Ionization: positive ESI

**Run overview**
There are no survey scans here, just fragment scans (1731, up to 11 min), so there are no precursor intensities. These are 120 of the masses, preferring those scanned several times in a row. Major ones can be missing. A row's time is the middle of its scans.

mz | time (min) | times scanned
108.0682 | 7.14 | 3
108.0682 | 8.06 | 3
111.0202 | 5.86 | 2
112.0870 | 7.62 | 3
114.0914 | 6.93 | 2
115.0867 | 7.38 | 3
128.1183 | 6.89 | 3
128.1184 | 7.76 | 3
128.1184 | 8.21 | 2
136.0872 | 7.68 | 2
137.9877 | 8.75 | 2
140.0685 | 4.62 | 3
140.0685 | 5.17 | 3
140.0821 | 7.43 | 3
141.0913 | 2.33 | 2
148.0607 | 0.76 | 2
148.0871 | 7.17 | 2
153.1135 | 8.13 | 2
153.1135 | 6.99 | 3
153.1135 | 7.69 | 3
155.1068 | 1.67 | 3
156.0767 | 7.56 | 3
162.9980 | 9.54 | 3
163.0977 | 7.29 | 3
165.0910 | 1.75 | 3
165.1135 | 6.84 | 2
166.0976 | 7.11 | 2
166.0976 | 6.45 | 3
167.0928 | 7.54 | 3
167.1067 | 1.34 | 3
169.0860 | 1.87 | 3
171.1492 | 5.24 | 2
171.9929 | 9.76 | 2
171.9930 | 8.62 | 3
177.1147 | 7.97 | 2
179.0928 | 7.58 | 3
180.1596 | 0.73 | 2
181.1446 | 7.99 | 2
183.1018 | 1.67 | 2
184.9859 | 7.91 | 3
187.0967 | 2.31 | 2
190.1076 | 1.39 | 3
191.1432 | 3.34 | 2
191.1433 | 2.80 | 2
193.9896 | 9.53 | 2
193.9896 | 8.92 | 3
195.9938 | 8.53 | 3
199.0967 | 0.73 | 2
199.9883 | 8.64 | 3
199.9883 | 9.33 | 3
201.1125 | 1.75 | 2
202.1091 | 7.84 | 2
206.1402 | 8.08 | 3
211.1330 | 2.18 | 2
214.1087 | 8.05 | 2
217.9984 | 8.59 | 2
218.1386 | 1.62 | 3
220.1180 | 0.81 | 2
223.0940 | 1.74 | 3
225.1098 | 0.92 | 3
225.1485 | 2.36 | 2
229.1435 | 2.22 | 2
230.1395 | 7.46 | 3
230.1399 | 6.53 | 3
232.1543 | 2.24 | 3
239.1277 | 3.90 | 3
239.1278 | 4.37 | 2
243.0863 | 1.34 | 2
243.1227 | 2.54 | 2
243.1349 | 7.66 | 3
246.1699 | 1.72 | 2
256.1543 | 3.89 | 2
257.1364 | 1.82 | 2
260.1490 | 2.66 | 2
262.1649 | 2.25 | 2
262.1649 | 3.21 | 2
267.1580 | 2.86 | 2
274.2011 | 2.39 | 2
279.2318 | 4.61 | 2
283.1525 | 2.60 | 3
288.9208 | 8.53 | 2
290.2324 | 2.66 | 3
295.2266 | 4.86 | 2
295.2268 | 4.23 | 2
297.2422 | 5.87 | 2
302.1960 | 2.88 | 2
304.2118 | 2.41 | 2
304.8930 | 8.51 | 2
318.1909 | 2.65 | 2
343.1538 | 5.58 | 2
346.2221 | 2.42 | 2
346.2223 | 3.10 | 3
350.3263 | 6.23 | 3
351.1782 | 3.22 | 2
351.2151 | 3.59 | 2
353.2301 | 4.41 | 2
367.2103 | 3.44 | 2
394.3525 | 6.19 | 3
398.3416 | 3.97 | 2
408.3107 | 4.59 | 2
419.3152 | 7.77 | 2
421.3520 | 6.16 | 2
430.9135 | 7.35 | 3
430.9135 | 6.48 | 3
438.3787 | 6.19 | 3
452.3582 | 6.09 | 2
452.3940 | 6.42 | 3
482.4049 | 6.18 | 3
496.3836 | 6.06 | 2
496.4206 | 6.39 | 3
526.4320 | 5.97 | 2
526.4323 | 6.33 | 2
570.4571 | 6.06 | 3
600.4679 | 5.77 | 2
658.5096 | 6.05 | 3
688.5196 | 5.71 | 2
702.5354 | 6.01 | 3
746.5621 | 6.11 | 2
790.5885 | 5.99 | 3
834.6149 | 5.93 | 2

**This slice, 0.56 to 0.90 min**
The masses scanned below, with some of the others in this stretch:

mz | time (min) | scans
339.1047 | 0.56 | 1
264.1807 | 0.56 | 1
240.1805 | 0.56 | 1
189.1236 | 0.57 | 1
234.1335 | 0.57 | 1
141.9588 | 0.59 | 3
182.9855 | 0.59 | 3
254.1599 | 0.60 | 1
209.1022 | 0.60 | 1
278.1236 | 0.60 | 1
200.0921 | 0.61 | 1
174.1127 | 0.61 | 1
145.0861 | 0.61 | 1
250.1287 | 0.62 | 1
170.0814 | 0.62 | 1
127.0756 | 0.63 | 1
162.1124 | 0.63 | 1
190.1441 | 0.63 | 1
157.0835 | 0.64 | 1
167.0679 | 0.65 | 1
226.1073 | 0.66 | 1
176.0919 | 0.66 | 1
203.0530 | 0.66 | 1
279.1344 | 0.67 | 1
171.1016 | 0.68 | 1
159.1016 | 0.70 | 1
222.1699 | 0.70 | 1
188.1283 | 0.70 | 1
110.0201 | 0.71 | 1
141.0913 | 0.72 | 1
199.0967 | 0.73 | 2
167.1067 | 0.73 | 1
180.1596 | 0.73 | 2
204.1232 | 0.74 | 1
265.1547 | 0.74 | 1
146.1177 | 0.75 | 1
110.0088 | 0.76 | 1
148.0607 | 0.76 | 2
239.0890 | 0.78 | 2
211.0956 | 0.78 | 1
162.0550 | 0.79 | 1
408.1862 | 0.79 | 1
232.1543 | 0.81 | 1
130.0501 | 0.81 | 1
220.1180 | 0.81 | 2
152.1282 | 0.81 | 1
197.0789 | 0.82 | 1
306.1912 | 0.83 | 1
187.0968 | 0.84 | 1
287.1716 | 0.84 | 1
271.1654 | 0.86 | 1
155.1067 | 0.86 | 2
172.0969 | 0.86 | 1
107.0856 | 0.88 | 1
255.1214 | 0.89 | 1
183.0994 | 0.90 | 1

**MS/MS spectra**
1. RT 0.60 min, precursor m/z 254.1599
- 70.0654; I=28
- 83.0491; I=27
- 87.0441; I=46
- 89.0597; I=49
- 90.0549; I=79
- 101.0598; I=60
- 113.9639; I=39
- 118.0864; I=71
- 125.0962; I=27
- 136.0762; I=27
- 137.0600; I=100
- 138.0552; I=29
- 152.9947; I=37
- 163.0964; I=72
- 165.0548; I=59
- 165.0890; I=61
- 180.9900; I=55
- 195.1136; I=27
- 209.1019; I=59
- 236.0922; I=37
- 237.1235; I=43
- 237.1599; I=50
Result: Ion formula probably C10H24NO6+. This scan alone may not settle the call. (p = 0.81).
Annotated peaks:
- 70.0654: C4H8N+
- 83.0491: C5H7O+
- 87.0441: C4H7O2+
- 89.0597: C4H9O2+ loss of C6H15NO4
- 90.0549: C3H8NO2+ loss of C7H16O4
- 101.0598: C5H9O2+
- 118.0864: C5H12NO2+ loss of C5H12O4
- 125.0962: C8H13O+
- 136.0762: C8H10NO+
- 137.0600: C8H9O2+
- 138.0552: C7H8NO2+
- 163.0964: C7H15O4+ loss of C3H9NO2
- 209.1019: C8H17O6+ loss of C2H7N

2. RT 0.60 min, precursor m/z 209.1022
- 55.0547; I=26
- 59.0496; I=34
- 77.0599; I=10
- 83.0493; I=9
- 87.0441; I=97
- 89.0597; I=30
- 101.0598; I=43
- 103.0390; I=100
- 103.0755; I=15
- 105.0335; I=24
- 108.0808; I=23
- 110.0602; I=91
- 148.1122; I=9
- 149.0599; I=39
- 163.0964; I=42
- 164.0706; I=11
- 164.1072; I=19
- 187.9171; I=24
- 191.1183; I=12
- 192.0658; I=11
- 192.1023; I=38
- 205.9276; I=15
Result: Ion formula C8H17O6+; adduct and structure open. (p = 0.97).
Annotated peaks:
- 55.0547: C4H7+ loss of C4H10O6
- 59.0496: C3H7O+ loss of C5H10O5
- 77.0599: C3H9O2+ loss of C5H8O4
- 83.0493: C5H7O+
- 87.0441: C4H7O2+ loss of C4H10O4
- 89.0597: C4H9O2+ loss of C4H8O4
- 101.0598: C5H9O2+ loss of C3H8O4
- 103.0390: C4H7O3+ loss of C4H10O3
- 103.0755: C5H11O2+ loss of C3H6O4
- 105.0335: C7H5O+
- 163.0964: C7H15O4+ loss of CH2O2

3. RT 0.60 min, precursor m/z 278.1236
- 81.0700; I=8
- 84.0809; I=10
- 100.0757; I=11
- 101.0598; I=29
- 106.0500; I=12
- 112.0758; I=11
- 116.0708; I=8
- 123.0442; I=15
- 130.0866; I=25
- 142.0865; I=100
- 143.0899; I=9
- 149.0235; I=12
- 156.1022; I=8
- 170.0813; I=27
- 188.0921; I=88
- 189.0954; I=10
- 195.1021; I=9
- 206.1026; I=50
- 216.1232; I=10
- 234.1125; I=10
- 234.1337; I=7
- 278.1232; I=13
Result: Ion C11H20NO7+, likely [M+H]+ of C11H19NO7; structure open. (p = 0.96). Likely class: Carboxylic acids and derivatives.
Annotated peaks:
- 81.0700: C6H9+ loss of C5H11NO7
- 84.0809: C5H10N+ loss of C6H10O7
- 100.0757: C5H10NO+ loss of C6H10O6
- 101.0598: C5H9O2+ loss of C6H11NO5
- 106.0500: C3H8NO3+ loss of C8H12O4
- 112.0758: C6H10NO+ loss of C5H10O6
- 116.0708: C5H10NO2+ loss of C6H10O5
- 123.0442: C7H7O2+
- 130.0866: C6H12NO2+ loss of C5H8O5
- 142.0865: C7H12NO2+ loss of C4H8O5
- 149.0235: C8H5O3+
- 156.1022: C8H14NO2+ loss of C3H6O5
- 170.0813: C8H12NO3+ loss of C3H8O4
- 188.0921: C8H14NO4+ loss of C3H6O3
- 206.1026: C8H16NO5+ loss of C3H4O2
- 216.1232: C10H18NO4+ loss of CH2O3
- 234.1337: C10H20NO5+ loss of CO2
- 278.1232: precursor

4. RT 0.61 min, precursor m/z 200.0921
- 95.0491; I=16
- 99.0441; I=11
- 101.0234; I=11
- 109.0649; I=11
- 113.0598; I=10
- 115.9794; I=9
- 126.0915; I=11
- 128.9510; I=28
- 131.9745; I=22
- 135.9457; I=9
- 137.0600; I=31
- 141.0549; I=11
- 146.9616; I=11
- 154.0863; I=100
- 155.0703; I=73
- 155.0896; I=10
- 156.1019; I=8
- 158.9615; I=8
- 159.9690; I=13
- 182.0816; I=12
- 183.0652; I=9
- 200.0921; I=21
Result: Ion formula C9H14NO4+; adduct and structure open. This scan alone may not settle the call. (p = 0.97).
Annotated peaks:
- 95.0491: C6H7O+ loss of C3H7NO3
- 99.0441: C5H7O2+ loss of C4H7NO2
- 101.0234: C4H5O3+ loss of C5H9NO
- 109.0649: C7H9O+ loss of C2H5NO3
- 113.0598: C6H9O2+ loss of C3H5NO2
- 126.0915: C7H12NO+ loss of C2H2O3
- 137.0600: C8H9O2+ loss of CH5NO2
- 141.0549: C7H9O3+ loss of C2H5NO
- 154.0863: C8H12NO2+ loss of CH2O2
- 155.0703: C8H11O3+ loss of CH3NO
- 156.1019: C8H14NO2+ loss of CO2
- 182.0816: C9H12NO3+ loss of H2O
- 183.0652: C9H11O4+ loss of NH3
- 200.0921: precursor

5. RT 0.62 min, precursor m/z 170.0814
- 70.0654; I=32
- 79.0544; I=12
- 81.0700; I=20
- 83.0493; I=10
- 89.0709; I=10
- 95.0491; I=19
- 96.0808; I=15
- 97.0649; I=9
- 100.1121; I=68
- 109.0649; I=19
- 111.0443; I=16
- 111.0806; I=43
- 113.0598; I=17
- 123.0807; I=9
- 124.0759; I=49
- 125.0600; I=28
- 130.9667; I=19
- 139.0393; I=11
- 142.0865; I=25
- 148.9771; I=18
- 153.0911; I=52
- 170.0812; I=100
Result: Ion formula C8H12NO3+; adduct and structure open. (p = 0.99).
Annotated peaks:
- 70.0654: C4H8N+ loss of C4H4O3
- 79.0544: C6H7+ loss of C2H5NO3
- 81.0700: C6H9+ loss of C2H3NO3
- 83.0493: C5H7O+ loss of C3H5NO2
- 95.0491: C6H7O+ loss of C2H5NO2
- 96.0808: C6H10N+ loss of C2H2O3
- 97.0649: C6H9O+ loss of C2H3NO2
- 109.0649: C7H9O+ loss of CH3NO2
- 111.0443: C6H7O2+ loss of C2H5NO
- 111.0806: C7H11O+ loss of CHNO2
- 113.0598: C6H9O2+ loss of C2H3NO
- 124.0759: C7H10NO+ loss of CH2O2
- 125.0600: C7H9O2+ loss of CH3NO
- 139.0393: C7H7O3+ loss of CH5N
- 142.0865: C7H12NO2+ loss of CO
- 170.0812: precursor

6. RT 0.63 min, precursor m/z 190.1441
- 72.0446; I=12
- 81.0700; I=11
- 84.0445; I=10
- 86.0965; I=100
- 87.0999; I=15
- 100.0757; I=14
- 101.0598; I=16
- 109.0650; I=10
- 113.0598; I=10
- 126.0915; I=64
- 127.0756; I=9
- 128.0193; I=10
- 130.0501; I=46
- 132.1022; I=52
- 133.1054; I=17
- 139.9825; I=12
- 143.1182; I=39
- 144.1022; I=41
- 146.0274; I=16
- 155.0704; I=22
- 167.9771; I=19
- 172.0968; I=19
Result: Ion formula probably C9H20NO3+. (p = 0.63).
Candidates for C9H19NO3 [M+H]+, with the chance of each:
- CC(C)CC(NC(C)CO)C(=O)O: 0.13
- CCC(C)C(NC(C)CO)C(=O)O: 0.09
- other: 0.78
Annotated peaks:
- 72.0446: C3H6NO+ loss of C6H14O2
- 81.0700: C6H9+
- 84.0445: C4H6NO+
- 86.0965: C5H12N+ loss of C4H8O3
- 100.0757: C5H10NO+ loss of C4H10O2
- 101.0598: C5H9O2+ loss of C4H11NO
- 109.0650: C7H9O+
- 113.0598: C6H9O2+
- 126.0915: C7H12NO+
- 127.0756: C7H11O2+
- 132.1022: C6H14NO2+ loss of C3H6O
- 144.1022: C7H14NO2+ loss of C2H6O

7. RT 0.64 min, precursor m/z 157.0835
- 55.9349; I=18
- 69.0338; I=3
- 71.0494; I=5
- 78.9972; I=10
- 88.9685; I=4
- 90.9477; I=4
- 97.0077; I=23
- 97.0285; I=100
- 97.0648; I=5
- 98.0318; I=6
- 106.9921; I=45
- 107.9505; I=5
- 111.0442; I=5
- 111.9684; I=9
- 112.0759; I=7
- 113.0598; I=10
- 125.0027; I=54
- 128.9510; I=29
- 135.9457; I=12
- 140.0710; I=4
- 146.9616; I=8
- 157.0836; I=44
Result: Ion formula probably C6H14NaO3+. This scan alone may not settle the call. Much of the strong signal is not assigned to this ion.

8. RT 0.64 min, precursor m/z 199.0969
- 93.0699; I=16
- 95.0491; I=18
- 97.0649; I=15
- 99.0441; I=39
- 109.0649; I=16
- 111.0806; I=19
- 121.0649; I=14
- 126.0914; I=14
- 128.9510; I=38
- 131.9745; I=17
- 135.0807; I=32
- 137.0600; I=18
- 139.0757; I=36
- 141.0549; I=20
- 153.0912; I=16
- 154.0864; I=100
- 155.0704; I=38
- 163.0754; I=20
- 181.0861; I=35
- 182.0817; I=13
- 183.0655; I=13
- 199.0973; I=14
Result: Ion formula C10H15O4+; adduct and structure open. (p = 0.93).
Annotated peaks:
- 93.0699: C7H9+ loss of C3H6O4
- 95.0491: C6H7O+ loss of C4H8O3
- 97.0649: C6H9O+ loss of C4H6O3
- 99.0441: C5H7O2+ loss of C5H8O2
- 109.0649: C7H9O+ loss of C3H6O3
- 111.0806: C7H11O+ loss of C3H4O3
- 121.0649: C8H9O+ loss of C2H6O3
- 135.0807: C9H11O+ loss of CH2O2 + H2O
- 137.0600: C8H9O2+ loss of C2H6O2
- 139.0757: C8H11O2+ loss of C2H4O2
- 141.0549: C7H9O3+ loss of C3H6O
- 153.0912: C9H13O2+ loss of CH2O2
- 155.0704: C8H11O3+ loss of C2H4O
- 163.0754: C10H11O2+ loss of 2 H2O
- 181.0861: C10H13O3+ loss of H2O
- 183.0655: C9H11O4+ loss of CH4
- 199.0973: precursor

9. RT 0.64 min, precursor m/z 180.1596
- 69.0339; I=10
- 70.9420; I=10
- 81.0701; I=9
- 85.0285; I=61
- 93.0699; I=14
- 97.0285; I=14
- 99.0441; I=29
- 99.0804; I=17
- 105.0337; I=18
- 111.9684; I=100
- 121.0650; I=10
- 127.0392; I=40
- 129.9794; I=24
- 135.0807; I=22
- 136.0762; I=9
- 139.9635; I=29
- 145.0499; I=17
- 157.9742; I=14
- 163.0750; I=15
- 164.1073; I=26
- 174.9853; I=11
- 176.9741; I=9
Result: Likely inorganic or metal-containing ion. This scan alone may not settle the call. (p = 0.78)

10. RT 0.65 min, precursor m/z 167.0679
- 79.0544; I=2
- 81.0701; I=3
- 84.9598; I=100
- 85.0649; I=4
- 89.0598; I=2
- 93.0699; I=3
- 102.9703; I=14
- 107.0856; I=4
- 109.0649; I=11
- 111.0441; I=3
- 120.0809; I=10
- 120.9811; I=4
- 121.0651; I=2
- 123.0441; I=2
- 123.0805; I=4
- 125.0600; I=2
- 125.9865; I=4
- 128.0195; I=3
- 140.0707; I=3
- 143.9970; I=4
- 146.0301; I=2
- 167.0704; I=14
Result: Unassigned.

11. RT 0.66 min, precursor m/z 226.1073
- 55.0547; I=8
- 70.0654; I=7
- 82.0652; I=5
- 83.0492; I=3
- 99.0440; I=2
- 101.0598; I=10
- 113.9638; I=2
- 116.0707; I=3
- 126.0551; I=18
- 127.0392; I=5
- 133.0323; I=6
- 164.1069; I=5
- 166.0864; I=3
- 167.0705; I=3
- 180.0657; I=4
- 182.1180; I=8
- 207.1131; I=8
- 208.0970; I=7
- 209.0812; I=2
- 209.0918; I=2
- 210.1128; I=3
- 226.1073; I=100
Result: Ion formula C11H16NO4+; adduct and structure open. This scan alone may not settle the call. (p = 0.96).
Annotated peaks:
- 55.0547: C4H7+ loss of C7H9NO4
- 70.0654: C4H8N+ loss of C7H8O4
- 82.0652: C5H8N+ loss of C6H8O4
- 83.0492: C5H7O+ loss of C6H9NO3
- 99.0440: C5H7O2+ loss of C6H9NO2
- 101.0598: C5H9O2+ loss of C6H7NO2
- 116.0707: C5H10NO2+ loss of C6H6O2
- 126.0551: C6H8NO2+ loss of C5H8O2
- 127.0392: C6H7O3+ loss of C5H9NO
- 164.1069: C10H14NO+ loss of CH2O3
- 166.0864: C9H12NO2+ loss of C2H4O2
- 167.0705: C9H11O3+ loss of C2H5NO
- 180.0657: C9H10NO3+ loss of C2H6O
- 182.1180: C10H16NO2+ loss of CO2
- 208.0970: C11H14NO3+ loss of H2O
- 209.0812: C11H13O4+ loss of NH3
- 226.1073: precursor

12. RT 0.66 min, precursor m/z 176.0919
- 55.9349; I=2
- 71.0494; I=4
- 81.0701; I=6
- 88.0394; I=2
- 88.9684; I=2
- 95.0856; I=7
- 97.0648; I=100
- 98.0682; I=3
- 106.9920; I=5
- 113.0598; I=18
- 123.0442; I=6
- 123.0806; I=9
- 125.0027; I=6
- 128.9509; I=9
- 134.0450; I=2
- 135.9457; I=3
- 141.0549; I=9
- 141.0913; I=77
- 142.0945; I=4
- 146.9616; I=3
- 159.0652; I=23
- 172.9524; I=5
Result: Ion formula C7H14NO4+; adduct and structure open. (p = 1.00).
Annotated peaks:
- 81.0701: C6H9+ loss of CH5NO4
- 97.0648: C6H9O+ loss of CH5NO3
- 113.0598: C6H9O2+ loss of CH5NO2
- 123.0442: C7H7O2+ loss of 2 H2O + NH3
- 141.0549: C7H9O3+ loss of H2O + NH3
- 159.0652: C7H11O4+ loss of NH3

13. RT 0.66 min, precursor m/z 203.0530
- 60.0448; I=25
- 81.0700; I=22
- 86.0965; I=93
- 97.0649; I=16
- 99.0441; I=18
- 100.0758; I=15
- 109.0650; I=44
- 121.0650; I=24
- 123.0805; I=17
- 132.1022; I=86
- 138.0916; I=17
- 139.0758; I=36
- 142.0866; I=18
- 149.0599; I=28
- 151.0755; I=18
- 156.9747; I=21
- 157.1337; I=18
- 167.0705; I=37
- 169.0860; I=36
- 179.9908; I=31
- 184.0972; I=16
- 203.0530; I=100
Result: Low-mass fragments fit 60.0448 C2H6NO+.

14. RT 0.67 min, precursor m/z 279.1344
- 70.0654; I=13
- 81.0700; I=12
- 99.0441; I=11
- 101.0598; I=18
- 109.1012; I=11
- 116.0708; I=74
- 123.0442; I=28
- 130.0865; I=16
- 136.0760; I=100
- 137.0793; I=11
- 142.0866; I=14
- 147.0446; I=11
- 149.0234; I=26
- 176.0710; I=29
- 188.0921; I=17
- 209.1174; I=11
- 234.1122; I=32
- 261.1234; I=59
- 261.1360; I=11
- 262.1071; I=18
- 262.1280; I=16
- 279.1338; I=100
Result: [M+H]+ of C14H18N2O4; a weak lead is tyrosyl-proline, NC(Cc1ccc(O)cc1)C(=O)N1CCCC1C(=O)O or something close to it. (p = 0.58). Likely class: Carboxylic acids and derivatives.
Candidates for C14H18N2O4 [M+H]+, with the chance of each:
- tyrosyl-proline, NC(Cc1ccc(O)cc1)C(=O)N1CCCC1C(=O)O: 0.42
- other: 0.58
Annotated peaks:
- 70.0654: C4H8N+
- 81.0700: C6H9+ loss of C8H10N2O4
- 99.0441: C5H7O2+ loss of C9H12N2O2
- 101.0598: C5H9O2+ loss of C9H10N2O2
- 109.1012: C8H13+ loss of C6H6N2O4
- 116.0708: C5H10NO2+ loss of C9H9NO2
- 123.0442: C7H7O2+ loss of C7H12N2O2
- 130.0865: C6H12NO2+ loss of C8H7NO2
- 136.0760: C8H10NO+ loss of C6H9NO3
- 142.0866: C7H12NO2+ loss of C7H7NO2
- 147.0446: C9H7O2+ loss of C5H12N2O2
- 149.0234: C8H5O3+ loss of C6H14N2O
- 176.0710: C10H10NO2+ loss of C4H9NO2
- 188.0921: C8H14NO4+ loss of C6H5N
- 209.1174: C12H17O3+ loss of C2H2N2O
- 234.1122: C13H16NO3+ loss of CH3NO
- 261.1234: C14H17N2O3+ loss of H2O
- 262.1071: C14H16NO4+ loss of NH3
- 279.1338: precursor

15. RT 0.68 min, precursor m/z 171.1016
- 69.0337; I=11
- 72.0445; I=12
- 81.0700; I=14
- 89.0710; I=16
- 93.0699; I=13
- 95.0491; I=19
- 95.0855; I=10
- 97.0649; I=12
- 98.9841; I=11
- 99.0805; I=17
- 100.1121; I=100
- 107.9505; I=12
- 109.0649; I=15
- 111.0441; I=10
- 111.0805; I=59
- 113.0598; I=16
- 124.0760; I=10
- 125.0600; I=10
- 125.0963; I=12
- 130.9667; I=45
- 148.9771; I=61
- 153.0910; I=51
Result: Ion C9H15O3+, likely [M+H]+ of C9H14O3; structure open.

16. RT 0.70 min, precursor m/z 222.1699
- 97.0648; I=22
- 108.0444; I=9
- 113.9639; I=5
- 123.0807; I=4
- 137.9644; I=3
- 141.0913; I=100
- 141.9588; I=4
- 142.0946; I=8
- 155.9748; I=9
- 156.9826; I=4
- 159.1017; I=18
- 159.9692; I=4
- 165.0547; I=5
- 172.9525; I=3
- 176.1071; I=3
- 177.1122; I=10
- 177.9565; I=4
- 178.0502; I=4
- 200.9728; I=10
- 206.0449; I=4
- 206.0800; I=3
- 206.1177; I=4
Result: Ion C10H24NO4+, likely [M+NH4]+ of C10H20O4; structure open. (p = 0.96).
Annotated peaks:
- 97.0648: C6H9O+
- 123.0807: C8H11O+
- 141.0913: C8H13O2+
- 159.1017: C8H15O3+
- 177.1122: C8H17O4+ loss of C2H7N

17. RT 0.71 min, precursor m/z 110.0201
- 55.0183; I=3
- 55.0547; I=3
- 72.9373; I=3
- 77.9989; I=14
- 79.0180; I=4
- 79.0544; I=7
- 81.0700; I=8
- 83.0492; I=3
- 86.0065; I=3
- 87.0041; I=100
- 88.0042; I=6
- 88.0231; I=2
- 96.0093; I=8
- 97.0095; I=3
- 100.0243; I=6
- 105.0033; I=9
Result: Likely inorganic or metal-containing ion. This scan alone may not settle the call. (p = 0.89)

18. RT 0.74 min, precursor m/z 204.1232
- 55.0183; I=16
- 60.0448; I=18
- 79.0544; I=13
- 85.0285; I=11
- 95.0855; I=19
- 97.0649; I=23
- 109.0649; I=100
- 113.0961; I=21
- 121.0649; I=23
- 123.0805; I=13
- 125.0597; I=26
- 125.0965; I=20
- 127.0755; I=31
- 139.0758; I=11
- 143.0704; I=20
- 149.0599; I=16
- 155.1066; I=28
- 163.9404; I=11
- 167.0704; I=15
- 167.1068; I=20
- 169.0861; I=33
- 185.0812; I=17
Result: Ion C9H18NO4+, likely [M+NH4]+ of C9H14O4; structure open. (p = 0.89).
Annotated peaks:
- 55.0183: C3H3O+ loss of C6H15NO3
- 79.0544: C6H7+
- 85.0285: C4H5O2+ loss of C5H13NO2
- 95.0855: C7H11+ loss of C2H7NO4
- 97.0649: C6H9O+ loss of C3H9NO3
- 109.0649: C7H9O+
- 113.0961: C7H13O+ loss of C2H5NO3
- 121.0649: C8H9O+
- 123.0805: C8H11O+
- 125.0597: C7H9O2+
- 125.0965: C8H13O+ loss of CH5NO3
- 127.0755: C7H11O2+ loss of C2H7NO2
- 139.0758: C8H11O2+
- 143.0704: C7H11O3+ loss of C2H7NO
- 169.0861: C9H13O3+ loss of H2O + NH3

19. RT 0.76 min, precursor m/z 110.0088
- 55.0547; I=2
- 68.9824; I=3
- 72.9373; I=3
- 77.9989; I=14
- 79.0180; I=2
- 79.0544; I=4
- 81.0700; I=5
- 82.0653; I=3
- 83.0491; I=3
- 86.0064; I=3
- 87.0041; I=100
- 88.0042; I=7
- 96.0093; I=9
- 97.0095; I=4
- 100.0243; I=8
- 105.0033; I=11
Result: Reads as magnesium adduct ion (MgC3H4NO2+). (p = 0.94)

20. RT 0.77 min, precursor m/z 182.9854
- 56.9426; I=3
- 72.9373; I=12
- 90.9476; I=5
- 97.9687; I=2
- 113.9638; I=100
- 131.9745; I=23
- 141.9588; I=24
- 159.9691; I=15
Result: Likely inorganic or metal-containing ion. (p = 0.80)

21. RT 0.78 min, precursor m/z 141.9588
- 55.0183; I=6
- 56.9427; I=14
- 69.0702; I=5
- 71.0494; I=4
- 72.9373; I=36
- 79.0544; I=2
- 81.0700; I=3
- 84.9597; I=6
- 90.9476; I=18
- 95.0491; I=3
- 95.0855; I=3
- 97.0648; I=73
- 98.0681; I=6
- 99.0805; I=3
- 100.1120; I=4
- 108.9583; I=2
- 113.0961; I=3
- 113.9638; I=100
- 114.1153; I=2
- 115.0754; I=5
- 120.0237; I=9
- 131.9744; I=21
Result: Reads as iron adduct ion (FeC3H4NO2+). (p = 0.97)

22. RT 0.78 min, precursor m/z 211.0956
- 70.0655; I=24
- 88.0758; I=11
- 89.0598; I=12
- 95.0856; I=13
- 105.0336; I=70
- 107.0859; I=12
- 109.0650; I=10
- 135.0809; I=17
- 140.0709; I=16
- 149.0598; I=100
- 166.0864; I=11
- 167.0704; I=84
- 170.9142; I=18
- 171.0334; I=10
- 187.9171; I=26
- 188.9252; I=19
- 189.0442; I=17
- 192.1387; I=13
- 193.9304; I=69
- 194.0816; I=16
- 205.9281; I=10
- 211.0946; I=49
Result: Low-mass fragments fit 167.0704 C9H11O3+, 166.0864 C9H12NO2+, 140.0709 C7H10NO2+, 135.0809 C9H11O+, 109.0650 C7H9O+, 107.0859 C8H11+, 95.0856 C7H11+, 89.0598 C4H9O2+, 88.0758 C4H10NO+, 70.0655 C4H8N+. Often a marker: 70.0655 (proline immonium); isomers are possible.

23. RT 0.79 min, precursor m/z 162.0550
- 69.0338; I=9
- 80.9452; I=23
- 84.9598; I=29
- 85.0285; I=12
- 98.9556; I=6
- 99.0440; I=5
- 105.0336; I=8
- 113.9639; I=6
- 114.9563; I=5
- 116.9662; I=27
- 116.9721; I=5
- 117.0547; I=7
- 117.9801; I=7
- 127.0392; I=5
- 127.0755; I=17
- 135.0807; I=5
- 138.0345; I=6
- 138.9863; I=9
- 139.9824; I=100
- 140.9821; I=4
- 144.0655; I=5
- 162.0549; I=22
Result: Ion formula probably C9H8NO2+. Much of the strong signal is not assigned to this ion.

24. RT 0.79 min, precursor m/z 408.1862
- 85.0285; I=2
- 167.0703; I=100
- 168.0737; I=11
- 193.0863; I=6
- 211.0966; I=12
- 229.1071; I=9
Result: [M+NH4]+ of C17H26O10; a weak lead is COc1cc(CC(O)CO)cc(OC)c1OC1OC(CO)C(O)C(O)C1O or something close to it. (p = 0.53).
Annotated peaks:
- 167.0703: C9H11O3+
- 193.0863: C11H13O3+
- 211.0966: C11H15O4+ loss of C6H15NO6
- 229.1071: C11H17O5+ loss of C6H13NO5

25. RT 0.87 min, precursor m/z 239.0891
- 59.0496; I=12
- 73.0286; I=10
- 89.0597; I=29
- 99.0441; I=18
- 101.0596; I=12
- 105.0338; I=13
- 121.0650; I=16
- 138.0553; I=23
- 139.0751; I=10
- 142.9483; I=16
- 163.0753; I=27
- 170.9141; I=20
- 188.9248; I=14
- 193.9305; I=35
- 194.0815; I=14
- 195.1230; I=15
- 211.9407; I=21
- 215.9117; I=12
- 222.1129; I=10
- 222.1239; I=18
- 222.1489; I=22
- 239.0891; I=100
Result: Ion formula C10H16NaO5+; adduct and structure open. This ion alone may not settle the call.

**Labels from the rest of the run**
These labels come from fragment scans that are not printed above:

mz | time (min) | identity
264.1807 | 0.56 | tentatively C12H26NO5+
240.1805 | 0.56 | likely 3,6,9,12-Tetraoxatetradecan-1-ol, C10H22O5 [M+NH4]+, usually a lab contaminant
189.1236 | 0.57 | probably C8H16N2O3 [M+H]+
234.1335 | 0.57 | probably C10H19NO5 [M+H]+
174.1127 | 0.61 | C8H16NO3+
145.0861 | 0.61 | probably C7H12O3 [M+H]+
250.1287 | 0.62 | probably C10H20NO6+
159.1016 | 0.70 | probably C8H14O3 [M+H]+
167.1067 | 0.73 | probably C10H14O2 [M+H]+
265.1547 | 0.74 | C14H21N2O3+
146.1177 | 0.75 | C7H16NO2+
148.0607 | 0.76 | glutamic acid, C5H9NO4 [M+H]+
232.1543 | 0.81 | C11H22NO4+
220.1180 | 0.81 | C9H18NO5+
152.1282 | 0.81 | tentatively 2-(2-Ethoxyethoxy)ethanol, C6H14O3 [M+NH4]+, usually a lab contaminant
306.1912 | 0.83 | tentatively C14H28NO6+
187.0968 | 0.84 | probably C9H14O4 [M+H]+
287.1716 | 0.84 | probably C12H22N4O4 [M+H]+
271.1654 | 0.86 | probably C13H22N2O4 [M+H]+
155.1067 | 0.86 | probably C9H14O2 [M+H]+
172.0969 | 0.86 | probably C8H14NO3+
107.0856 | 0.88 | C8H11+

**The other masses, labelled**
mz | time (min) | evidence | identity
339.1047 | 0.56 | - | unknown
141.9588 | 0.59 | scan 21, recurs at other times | probably an iron adduct ion (perhaps background, or a peak's tail)
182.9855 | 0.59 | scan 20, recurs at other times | probably an inorganic or metal-containing ion (perhaps background, or a peak's tail)
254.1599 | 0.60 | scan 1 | tentatively C10H24NO6+
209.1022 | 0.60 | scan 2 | C8H17O6+
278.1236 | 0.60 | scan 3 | probably C11H19NO7 [M+H]+
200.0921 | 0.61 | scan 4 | probably C9H14NO4+
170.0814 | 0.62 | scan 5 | C8H12NO3+
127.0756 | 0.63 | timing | probably [M+H-H2O]+ of the molecule that gives 145.0861 (C7H12O3)
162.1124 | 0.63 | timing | probably [M+NH4]+ of the molecule that gives 145.0861 (C7H12O3)
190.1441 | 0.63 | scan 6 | tentatively C9H20NO3+
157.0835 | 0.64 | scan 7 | tentatively C6H14NaO3+ (the spectrum may be mixed)
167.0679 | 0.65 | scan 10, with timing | probably [M+Na]+ of the molecule that gives 145.0861 (C7H12O3)
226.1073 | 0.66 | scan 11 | probably C11H16NO4+
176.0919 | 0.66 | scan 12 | C7H14NO4+
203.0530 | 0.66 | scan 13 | unknown
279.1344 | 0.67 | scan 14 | tentatively tyrosyl-proline or an isomer, C14H18N2O4 [M+H]+
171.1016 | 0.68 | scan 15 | probably C9H14O3 [M+H]+
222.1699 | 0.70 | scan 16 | probably C10H20O4 [M+NH4]+
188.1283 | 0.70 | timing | probably [M+NH4]+ of the molecule that gives 171.1016 (C9H14O3)
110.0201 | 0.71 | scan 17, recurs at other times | probably an inorganic or metal-containing ion (perhaps background, or a peak's tail)
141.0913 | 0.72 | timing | probably [M+H-H2O]+ of the molecule that gives 159.1016 (C8H14O3)
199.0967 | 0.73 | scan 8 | C10H15O4+
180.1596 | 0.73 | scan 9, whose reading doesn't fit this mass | unknown
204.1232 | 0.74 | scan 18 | probably C9H14O4 [M+NH4]+
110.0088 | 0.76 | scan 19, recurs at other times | probably a magnesium adduct ion (perhaps background, or a peak's tail)
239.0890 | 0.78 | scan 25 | probably C10H16NaO5+
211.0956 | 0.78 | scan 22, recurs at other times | unknown (perhaps background, or a peak's tail)
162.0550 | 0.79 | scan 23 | tentatively C9H8NO2+ (the spectrum may be mixed)
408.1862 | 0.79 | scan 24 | tentatively COc1cc(CC(O)CO)cc(OC)c1OC1OC(CO)C(O)C(O)C1O or an isomer, C17H26O10 [M+NH4]+
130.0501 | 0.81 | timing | probably [M+H-H2O]+ of the molecule that gives 148.0607 (glutamic acid)
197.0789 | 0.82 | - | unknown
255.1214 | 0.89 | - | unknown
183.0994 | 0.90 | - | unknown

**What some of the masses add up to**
- At 0.61 min, 4 masses probably come from one molecule, C7H12O3: 145.0861 [M+H]+, 167.0679 [M+Na]+, 162.1124 [M+NH4]+ and 127.0756 [M+H-H2O]+.
- At 0.68 min, 2 masses probably come from one molecule, C9H14O3: 171.1016 [M+H]+ and 188.1283 [M+NH4]+.
- At 0.70 min, 2 masses probably come from one molecule, C8H14O3: 159.1016 [M+H]+ and 141.0913 [M+H-H2O]+.
- At 0.76 min, 2 masses probably come from one molecule, glutamic acid (C5H9NO4): 148.0607 [M+H]+ and 130.0501 [M+H-H2O]+.